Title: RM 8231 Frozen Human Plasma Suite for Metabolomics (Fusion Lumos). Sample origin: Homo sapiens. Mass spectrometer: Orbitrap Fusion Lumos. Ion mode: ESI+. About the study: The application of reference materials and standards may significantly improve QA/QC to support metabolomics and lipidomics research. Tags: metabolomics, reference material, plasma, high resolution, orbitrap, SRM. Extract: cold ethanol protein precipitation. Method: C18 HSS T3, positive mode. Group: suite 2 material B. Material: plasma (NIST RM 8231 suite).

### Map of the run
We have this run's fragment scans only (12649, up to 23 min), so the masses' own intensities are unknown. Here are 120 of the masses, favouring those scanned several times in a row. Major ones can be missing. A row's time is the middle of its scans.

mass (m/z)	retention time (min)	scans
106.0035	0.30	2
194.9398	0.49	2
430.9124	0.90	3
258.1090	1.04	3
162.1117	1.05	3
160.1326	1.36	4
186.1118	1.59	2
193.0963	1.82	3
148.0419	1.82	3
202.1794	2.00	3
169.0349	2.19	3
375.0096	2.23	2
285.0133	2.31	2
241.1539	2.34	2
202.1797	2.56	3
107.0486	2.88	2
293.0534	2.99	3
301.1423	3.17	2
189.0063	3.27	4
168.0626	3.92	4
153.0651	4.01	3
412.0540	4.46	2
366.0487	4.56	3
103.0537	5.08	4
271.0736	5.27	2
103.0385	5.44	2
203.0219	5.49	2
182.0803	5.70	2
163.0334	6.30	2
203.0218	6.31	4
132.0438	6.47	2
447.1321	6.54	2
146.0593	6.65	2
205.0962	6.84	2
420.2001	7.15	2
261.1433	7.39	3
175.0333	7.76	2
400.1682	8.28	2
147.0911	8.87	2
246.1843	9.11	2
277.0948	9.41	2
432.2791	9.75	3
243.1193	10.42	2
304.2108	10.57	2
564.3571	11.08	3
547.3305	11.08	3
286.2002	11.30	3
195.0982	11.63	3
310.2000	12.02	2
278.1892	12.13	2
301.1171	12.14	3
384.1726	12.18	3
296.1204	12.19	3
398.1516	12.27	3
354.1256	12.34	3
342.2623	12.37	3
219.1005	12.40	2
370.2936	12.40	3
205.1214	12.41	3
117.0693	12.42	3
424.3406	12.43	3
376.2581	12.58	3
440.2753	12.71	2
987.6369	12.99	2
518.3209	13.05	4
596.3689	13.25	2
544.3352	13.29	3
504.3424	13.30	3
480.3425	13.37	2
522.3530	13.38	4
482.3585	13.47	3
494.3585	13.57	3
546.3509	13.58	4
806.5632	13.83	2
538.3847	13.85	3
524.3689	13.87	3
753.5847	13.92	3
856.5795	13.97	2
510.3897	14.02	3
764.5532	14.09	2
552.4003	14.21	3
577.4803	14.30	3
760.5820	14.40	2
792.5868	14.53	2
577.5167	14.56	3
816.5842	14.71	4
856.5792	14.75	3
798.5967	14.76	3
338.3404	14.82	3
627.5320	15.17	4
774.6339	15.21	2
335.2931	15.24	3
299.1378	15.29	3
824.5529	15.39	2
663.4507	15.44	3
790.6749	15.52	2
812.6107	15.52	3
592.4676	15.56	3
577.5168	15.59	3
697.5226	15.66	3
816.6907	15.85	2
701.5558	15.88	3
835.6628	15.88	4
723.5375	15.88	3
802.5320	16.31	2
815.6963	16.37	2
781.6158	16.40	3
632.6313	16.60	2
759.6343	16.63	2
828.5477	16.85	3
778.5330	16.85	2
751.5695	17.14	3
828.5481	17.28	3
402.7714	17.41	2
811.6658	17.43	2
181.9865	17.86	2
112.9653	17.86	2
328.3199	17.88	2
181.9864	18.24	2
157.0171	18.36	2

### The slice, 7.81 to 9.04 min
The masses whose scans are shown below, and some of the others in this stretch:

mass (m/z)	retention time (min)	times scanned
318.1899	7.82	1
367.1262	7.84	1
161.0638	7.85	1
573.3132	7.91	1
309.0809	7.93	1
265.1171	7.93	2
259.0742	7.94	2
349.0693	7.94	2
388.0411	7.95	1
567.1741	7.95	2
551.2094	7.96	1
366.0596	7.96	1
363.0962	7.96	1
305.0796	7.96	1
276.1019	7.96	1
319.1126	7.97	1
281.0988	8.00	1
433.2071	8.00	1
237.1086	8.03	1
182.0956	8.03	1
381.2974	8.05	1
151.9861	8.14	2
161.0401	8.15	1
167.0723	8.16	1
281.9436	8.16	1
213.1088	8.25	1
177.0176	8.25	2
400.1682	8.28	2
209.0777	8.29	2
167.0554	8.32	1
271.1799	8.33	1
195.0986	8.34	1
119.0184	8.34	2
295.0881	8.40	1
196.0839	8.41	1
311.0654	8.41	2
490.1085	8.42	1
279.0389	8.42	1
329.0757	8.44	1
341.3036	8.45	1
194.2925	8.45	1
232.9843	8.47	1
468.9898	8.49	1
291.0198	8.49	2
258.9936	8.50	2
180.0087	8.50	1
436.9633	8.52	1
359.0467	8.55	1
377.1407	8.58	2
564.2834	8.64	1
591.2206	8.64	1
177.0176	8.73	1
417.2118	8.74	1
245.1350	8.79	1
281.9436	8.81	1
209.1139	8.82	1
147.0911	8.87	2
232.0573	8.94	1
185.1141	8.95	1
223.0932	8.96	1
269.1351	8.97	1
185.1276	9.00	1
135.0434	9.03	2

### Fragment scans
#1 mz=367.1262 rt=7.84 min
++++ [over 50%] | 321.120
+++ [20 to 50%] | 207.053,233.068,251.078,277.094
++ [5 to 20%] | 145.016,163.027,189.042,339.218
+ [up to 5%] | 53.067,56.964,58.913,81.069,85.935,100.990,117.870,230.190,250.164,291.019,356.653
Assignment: Formula candidates: C12H23N4O7S+, score 0.08. Precursor loses CH2O2 to 321.120.

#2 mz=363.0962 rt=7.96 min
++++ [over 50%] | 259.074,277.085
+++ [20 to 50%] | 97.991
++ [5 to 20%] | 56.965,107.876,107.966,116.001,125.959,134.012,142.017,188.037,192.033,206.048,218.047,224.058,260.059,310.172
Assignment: Likely calcium adduct ion: CaC14H19N4O5+. Confidence 0.53.

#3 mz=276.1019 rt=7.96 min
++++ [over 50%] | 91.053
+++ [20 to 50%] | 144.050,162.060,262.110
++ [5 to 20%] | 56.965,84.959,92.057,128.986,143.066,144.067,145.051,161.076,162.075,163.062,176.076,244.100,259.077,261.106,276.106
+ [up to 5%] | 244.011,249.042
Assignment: Fragments with one fitting formula: 162.075 C6H12NO4+, 91.053 C7H7+.

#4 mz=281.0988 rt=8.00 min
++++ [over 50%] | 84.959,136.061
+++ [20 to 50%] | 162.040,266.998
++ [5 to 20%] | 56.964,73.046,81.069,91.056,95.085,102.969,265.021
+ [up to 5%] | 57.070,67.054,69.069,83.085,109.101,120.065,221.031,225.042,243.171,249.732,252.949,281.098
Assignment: Ion C10H13N6O4+, likely [M+H]+ of C10H12N6O4; structure open. A better scan would help confirm this. Confidence 0.89.
Fragment ions:
  281.098 = C10H13N6O4+ precursor
  162.040 = C6H4N5O+ (C4H9NO3 lost)
  136.061 = C5H6N5+ (C5H7NO4 lost)
  81.069 = C6H9+
  69.069 = C5H9+
  57.070 = C4H9+
Structure candidates for C10H12N6O4 [M+H]+, most likely first:
  0.39 3-hydroxy-2-(7H-purin-6-ylcarbamoylamino)butanoic acid, CC(O)C(NC(=O)Nc1ncnc2nc[nH]c12)C(=O)O
  0.61 other

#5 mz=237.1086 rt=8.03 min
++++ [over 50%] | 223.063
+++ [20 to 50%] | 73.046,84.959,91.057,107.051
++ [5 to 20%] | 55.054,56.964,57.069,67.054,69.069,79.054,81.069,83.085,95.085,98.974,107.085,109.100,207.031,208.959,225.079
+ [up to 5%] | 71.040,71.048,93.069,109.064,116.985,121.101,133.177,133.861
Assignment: Likely siloxane background ion. Confidence 0.95.

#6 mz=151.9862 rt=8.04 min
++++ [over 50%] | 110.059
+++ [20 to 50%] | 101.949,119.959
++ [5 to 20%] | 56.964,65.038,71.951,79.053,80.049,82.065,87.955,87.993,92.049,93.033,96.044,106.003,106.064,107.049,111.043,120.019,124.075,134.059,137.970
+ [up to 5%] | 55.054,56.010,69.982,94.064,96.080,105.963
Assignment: Precursor loses CH4O to 119.959.

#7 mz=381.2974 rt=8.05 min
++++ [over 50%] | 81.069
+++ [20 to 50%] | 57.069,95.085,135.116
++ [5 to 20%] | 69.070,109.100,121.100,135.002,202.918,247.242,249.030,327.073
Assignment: A weak lead: MG 18:0, C21H42O4, [M+Na]+. Another ion of the same compound would help confirm this. Confidence 0.62.
Fragment ions:
  135.116 = C10H15+
  121.100 = C9H13+
  109.100 = C8H13+
  95.085 = C7H11+
  81.069 = C6H9+
  69.070 = C5H9+
  57.069 = C4H9+

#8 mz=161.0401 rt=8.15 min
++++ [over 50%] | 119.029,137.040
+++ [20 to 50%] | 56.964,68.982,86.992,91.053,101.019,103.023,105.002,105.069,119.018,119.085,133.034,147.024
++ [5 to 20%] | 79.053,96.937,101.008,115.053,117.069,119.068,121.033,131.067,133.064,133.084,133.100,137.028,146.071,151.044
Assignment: Precursor loses C2H2O to 119.029, C2H4O2 to 101.019. Fragments with one fitting formula: 115.053 C9H7+.

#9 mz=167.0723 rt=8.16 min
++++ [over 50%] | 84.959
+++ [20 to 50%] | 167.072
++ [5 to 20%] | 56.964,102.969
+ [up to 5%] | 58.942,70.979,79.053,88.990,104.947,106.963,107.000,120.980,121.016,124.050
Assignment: Likely calcium adduct ion: CaC6H13N3+. Confidence 0.52.

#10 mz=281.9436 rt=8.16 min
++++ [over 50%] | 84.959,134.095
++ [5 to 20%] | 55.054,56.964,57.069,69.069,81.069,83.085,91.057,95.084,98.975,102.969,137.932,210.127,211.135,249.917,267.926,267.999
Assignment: Fragments with one fitting formula: 81.069 C6H9+, 69.069 C5H9+, 57.069 C4H9+, 55.054 C4H7+.

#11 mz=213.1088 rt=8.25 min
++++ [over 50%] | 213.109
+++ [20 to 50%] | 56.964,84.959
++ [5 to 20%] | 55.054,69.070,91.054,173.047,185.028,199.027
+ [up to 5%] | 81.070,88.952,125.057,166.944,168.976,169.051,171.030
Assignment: Ion formula probably C9H18NaO4+. The call may need more than this one scan.

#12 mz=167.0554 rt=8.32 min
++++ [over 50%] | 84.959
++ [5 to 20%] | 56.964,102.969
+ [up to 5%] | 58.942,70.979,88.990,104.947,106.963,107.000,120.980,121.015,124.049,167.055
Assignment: Ion formula probably C6H7N4O2+. The call may need more than this one scan. Much of the strong signal is not assigned to this ion.

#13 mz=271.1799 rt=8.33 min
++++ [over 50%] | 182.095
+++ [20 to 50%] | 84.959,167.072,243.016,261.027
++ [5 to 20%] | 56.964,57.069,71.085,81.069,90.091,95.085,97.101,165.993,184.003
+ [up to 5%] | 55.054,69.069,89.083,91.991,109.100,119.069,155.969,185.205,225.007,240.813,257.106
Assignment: [M+H]+ of C17H22N2O; best candidate, uncertain: Doxylamine, CN(C)CCOC(C)(c1ccccc1)c1ccccn1. Confidence 0.65.
Fragment ions:
  182.095 = C13H12N+ (C4H11NO lost)
  167.072 = C12H9N+•
  97.101 = C7H13+ (C10H10N2O lost)
  95.085 = C7H11+ (C10H12N2O lost)
  90.091 = C4H12NO+ (C13H11N lost)
  81.069 = C6H9+ (C11H14N2O lost)
  71.085 = C5H11+
  69.069 = C5H9+
  57.069 = C4H9+
  55.054 = C4H7+
Structure candidates for C17H22N2O [M+H]+, most likely first:
  0.65 Doxylamine, CN(C)CCOC(C)(c1ccccc1)c1ccccn1
  0.35 other

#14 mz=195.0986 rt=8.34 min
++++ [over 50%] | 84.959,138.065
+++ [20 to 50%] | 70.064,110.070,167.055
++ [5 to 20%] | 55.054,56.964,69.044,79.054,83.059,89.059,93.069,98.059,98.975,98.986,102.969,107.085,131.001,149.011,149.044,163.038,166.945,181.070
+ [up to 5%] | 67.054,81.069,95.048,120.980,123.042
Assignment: Fragments with one fitting formula: 149.044 C6H5N4O+, 138.065 C6H8N3O+, 110.070 C5H8N3+, 93.069 C7H9+, 89.059 C4H9O2+, 70.064 C4H8N+, 55.054 C4H7+.

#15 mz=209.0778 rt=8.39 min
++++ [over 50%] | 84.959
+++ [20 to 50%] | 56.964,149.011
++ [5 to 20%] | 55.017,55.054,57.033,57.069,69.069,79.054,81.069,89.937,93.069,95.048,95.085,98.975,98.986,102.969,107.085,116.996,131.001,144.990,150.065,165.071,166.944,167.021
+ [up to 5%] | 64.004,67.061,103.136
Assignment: Ion formula probably C9H14NaO4+. Possibly formed in the source. Much of the strong signal is not assigned to this ion.

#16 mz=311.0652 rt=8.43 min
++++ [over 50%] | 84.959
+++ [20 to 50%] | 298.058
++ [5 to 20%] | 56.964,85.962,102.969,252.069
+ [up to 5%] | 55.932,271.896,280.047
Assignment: Likely inorganic or metal-containing ion. Confidence 0.80.

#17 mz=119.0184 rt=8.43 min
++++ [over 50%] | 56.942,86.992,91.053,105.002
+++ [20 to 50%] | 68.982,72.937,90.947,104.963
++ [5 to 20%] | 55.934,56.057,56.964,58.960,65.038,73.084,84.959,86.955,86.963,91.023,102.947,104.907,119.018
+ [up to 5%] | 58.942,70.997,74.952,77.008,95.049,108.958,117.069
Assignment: Likely inorganic or metal-containing ion. Confidence 0.80.

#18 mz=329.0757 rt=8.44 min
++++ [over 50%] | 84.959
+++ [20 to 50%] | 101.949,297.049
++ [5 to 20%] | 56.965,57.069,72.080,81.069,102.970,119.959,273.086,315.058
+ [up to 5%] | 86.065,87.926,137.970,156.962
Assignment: Precursor loses CH4O to 297.049. Fragments with one fitting formula: 81.069 C6H9+, 72.080 C4H10N+, 57.069 C4H9+.

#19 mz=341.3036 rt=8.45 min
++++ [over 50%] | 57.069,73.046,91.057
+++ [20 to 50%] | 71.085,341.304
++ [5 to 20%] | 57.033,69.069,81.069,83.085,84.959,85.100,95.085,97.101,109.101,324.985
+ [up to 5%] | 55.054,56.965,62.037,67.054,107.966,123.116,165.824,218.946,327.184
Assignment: The ion is C21H41O3+.

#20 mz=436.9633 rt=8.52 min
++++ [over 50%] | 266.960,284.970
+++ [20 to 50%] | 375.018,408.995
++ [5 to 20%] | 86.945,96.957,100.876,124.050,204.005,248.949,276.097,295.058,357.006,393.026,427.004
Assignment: Formula candidates: C19H11Cl2O6S+, score 0.17. Fragments with one fitting formula: 124.050 C5H6N3O+.

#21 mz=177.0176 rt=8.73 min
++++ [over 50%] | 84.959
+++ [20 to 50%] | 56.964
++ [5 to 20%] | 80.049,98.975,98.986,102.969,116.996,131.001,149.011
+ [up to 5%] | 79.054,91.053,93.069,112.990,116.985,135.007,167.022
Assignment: Likely calcium adduct ion: CaC4H8N3ONa+. Confidence 0.84.

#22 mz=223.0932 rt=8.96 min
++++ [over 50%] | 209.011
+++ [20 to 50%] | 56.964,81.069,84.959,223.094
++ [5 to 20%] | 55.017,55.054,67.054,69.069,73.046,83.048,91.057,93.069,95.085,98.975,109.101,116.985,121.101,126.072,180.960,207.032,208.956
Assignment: Ion C10H16NaO4+, likely [M+Na]+ of C10H16O4; structure open. Much of the strong signal is not assigned to this ion.

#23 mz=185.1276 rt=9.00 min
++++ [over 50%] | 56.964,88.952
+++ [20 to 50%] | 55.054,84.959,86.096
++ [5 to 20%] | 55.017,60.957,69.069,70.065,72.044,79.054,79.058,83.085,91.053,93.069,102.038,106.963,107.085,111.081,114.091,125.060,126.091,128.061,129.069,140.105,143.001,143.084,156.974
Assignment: The ion is C9H17N2O2+. A better scan would help confirm this. Much of the strong signal is not assigned to this ion.

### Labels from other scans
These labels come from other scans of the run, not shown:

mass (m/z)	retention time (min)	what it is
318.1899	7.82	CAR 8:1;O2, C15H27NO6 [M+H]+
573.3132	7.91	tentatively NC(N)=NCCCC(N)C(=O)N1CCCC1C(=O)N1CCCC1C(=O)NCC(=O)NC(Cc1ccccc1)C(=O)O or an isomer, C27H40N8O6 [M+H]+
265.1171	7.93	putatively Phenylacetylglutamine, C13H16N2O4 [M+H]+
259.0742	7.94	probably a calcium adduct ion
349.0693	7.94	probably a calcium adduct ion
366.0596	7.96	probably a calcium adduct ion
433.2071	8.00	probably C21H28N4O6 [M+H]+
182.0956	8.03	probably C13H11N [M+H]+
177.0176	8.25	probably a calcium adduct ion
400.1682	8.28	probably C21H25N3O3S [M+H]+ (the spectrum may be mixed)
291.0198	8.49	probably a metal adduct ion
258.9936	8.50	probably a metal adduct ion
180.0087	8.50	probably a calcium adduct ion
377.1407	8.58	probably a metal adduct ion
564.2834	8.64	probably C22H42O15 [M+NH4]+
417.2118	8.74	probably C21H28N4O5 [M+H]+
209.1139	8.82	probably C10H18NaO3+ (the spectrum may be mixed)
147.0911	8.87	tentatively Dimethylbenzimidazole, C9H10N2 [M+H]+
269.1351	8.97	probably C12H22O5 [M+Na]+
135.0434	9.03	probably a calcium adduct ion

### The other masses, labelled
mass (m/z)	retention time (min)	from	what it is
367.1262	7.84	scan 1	not assigned
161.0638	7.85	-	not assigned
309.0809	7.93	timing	probably [M+2Na-H]+ of the molecule that gives 265.1171 (putatively Phenylacetylglutamine)
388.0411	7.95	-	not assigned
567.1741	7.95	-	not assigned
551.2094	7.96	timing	probably [2M+Na]+ of the molecule that gives 265.1171 (putatively Phenylacetylglutamine)
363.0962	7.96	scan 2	probably a calcium adduct ion
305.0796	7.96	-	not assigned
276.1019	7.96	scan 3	not assigned
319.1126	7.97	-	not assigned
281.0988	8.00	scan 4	probably C10H12N6O4 [M+H]+
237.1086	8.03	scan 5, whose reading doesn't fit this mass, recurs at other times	not assigned (perhaps background, or a peak's tail)
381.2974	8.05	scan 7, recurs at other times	tentatively MG 18:0, C21H42O4 [M+Na]+ (perhaps background, or a peak's tail)
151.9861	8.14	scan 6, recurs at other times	not assigned (perhaps background, or a peak's tail)
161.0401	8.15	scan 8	not assigned
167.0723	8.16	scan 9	probably a calcium adduct ion
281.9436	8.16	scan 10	not assigned
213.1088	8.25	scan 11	tentatively C9H18NaO4+
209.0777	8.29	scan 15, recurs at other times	tentatively C9H14NaO4+ (the spectrum may be mixed) (perhaps background, or a peak's tail)
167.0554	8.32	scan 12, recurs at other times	tentatively C6H7N4O2+ (the spectrum may be mixed) (perhaps background, or a peak's tail)
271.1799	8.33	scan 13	tentatively Doxylamine, C17H22N2O [M+H]+
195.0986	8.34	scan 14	not assigned
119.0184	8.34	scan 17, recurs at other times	probably an inorganic or metal-containing ion (perhaps background, or a peak's tail)
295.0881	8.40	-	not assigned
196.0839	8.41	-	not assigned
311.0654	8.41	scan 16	probably an inorganic or metal-containing ion
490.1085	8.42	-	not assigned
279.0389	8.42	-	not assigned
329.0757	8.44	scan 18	not assigned
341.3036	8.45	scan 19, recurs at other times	probably C21H41O3+ (perhaps background, or a peak's tail)
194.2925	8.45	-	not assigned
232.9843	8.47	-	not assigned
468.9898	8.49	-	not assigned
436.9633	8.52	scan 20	not assigned
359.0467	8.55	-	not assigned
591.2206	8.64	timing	probably [M+2Na-H]+ of the molecule that gives 564.2834 (C22H42O15)
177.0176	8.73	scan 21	probably a calcium adduct ion
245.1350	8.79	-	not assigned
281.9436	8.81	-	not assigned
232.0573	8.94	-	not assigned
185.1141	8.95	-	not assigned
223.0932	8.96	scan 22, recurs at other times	probably C10H16O4 [M+Na]+ (the spectrum may be mixed) (perhaps background, or a peak's tail)
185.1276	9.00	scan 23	probably C9H17N2O2+ (the spectrum may be mixed)

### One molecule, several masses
- At 7.93 min, 3 masses probably come from one molecule, putatively Phenylacetylglutamine (C13H16N2O4): 265.1171 [M+H]+, 309.0809 [M+2Na-H]+ and 551.2094 [2M+Na]+.
- At 8.64 min, 2 masses probably come from one molecule, C22H42O15: 564.2834 [M+NH4]+ and 591.2206 [M+2Na-H]+.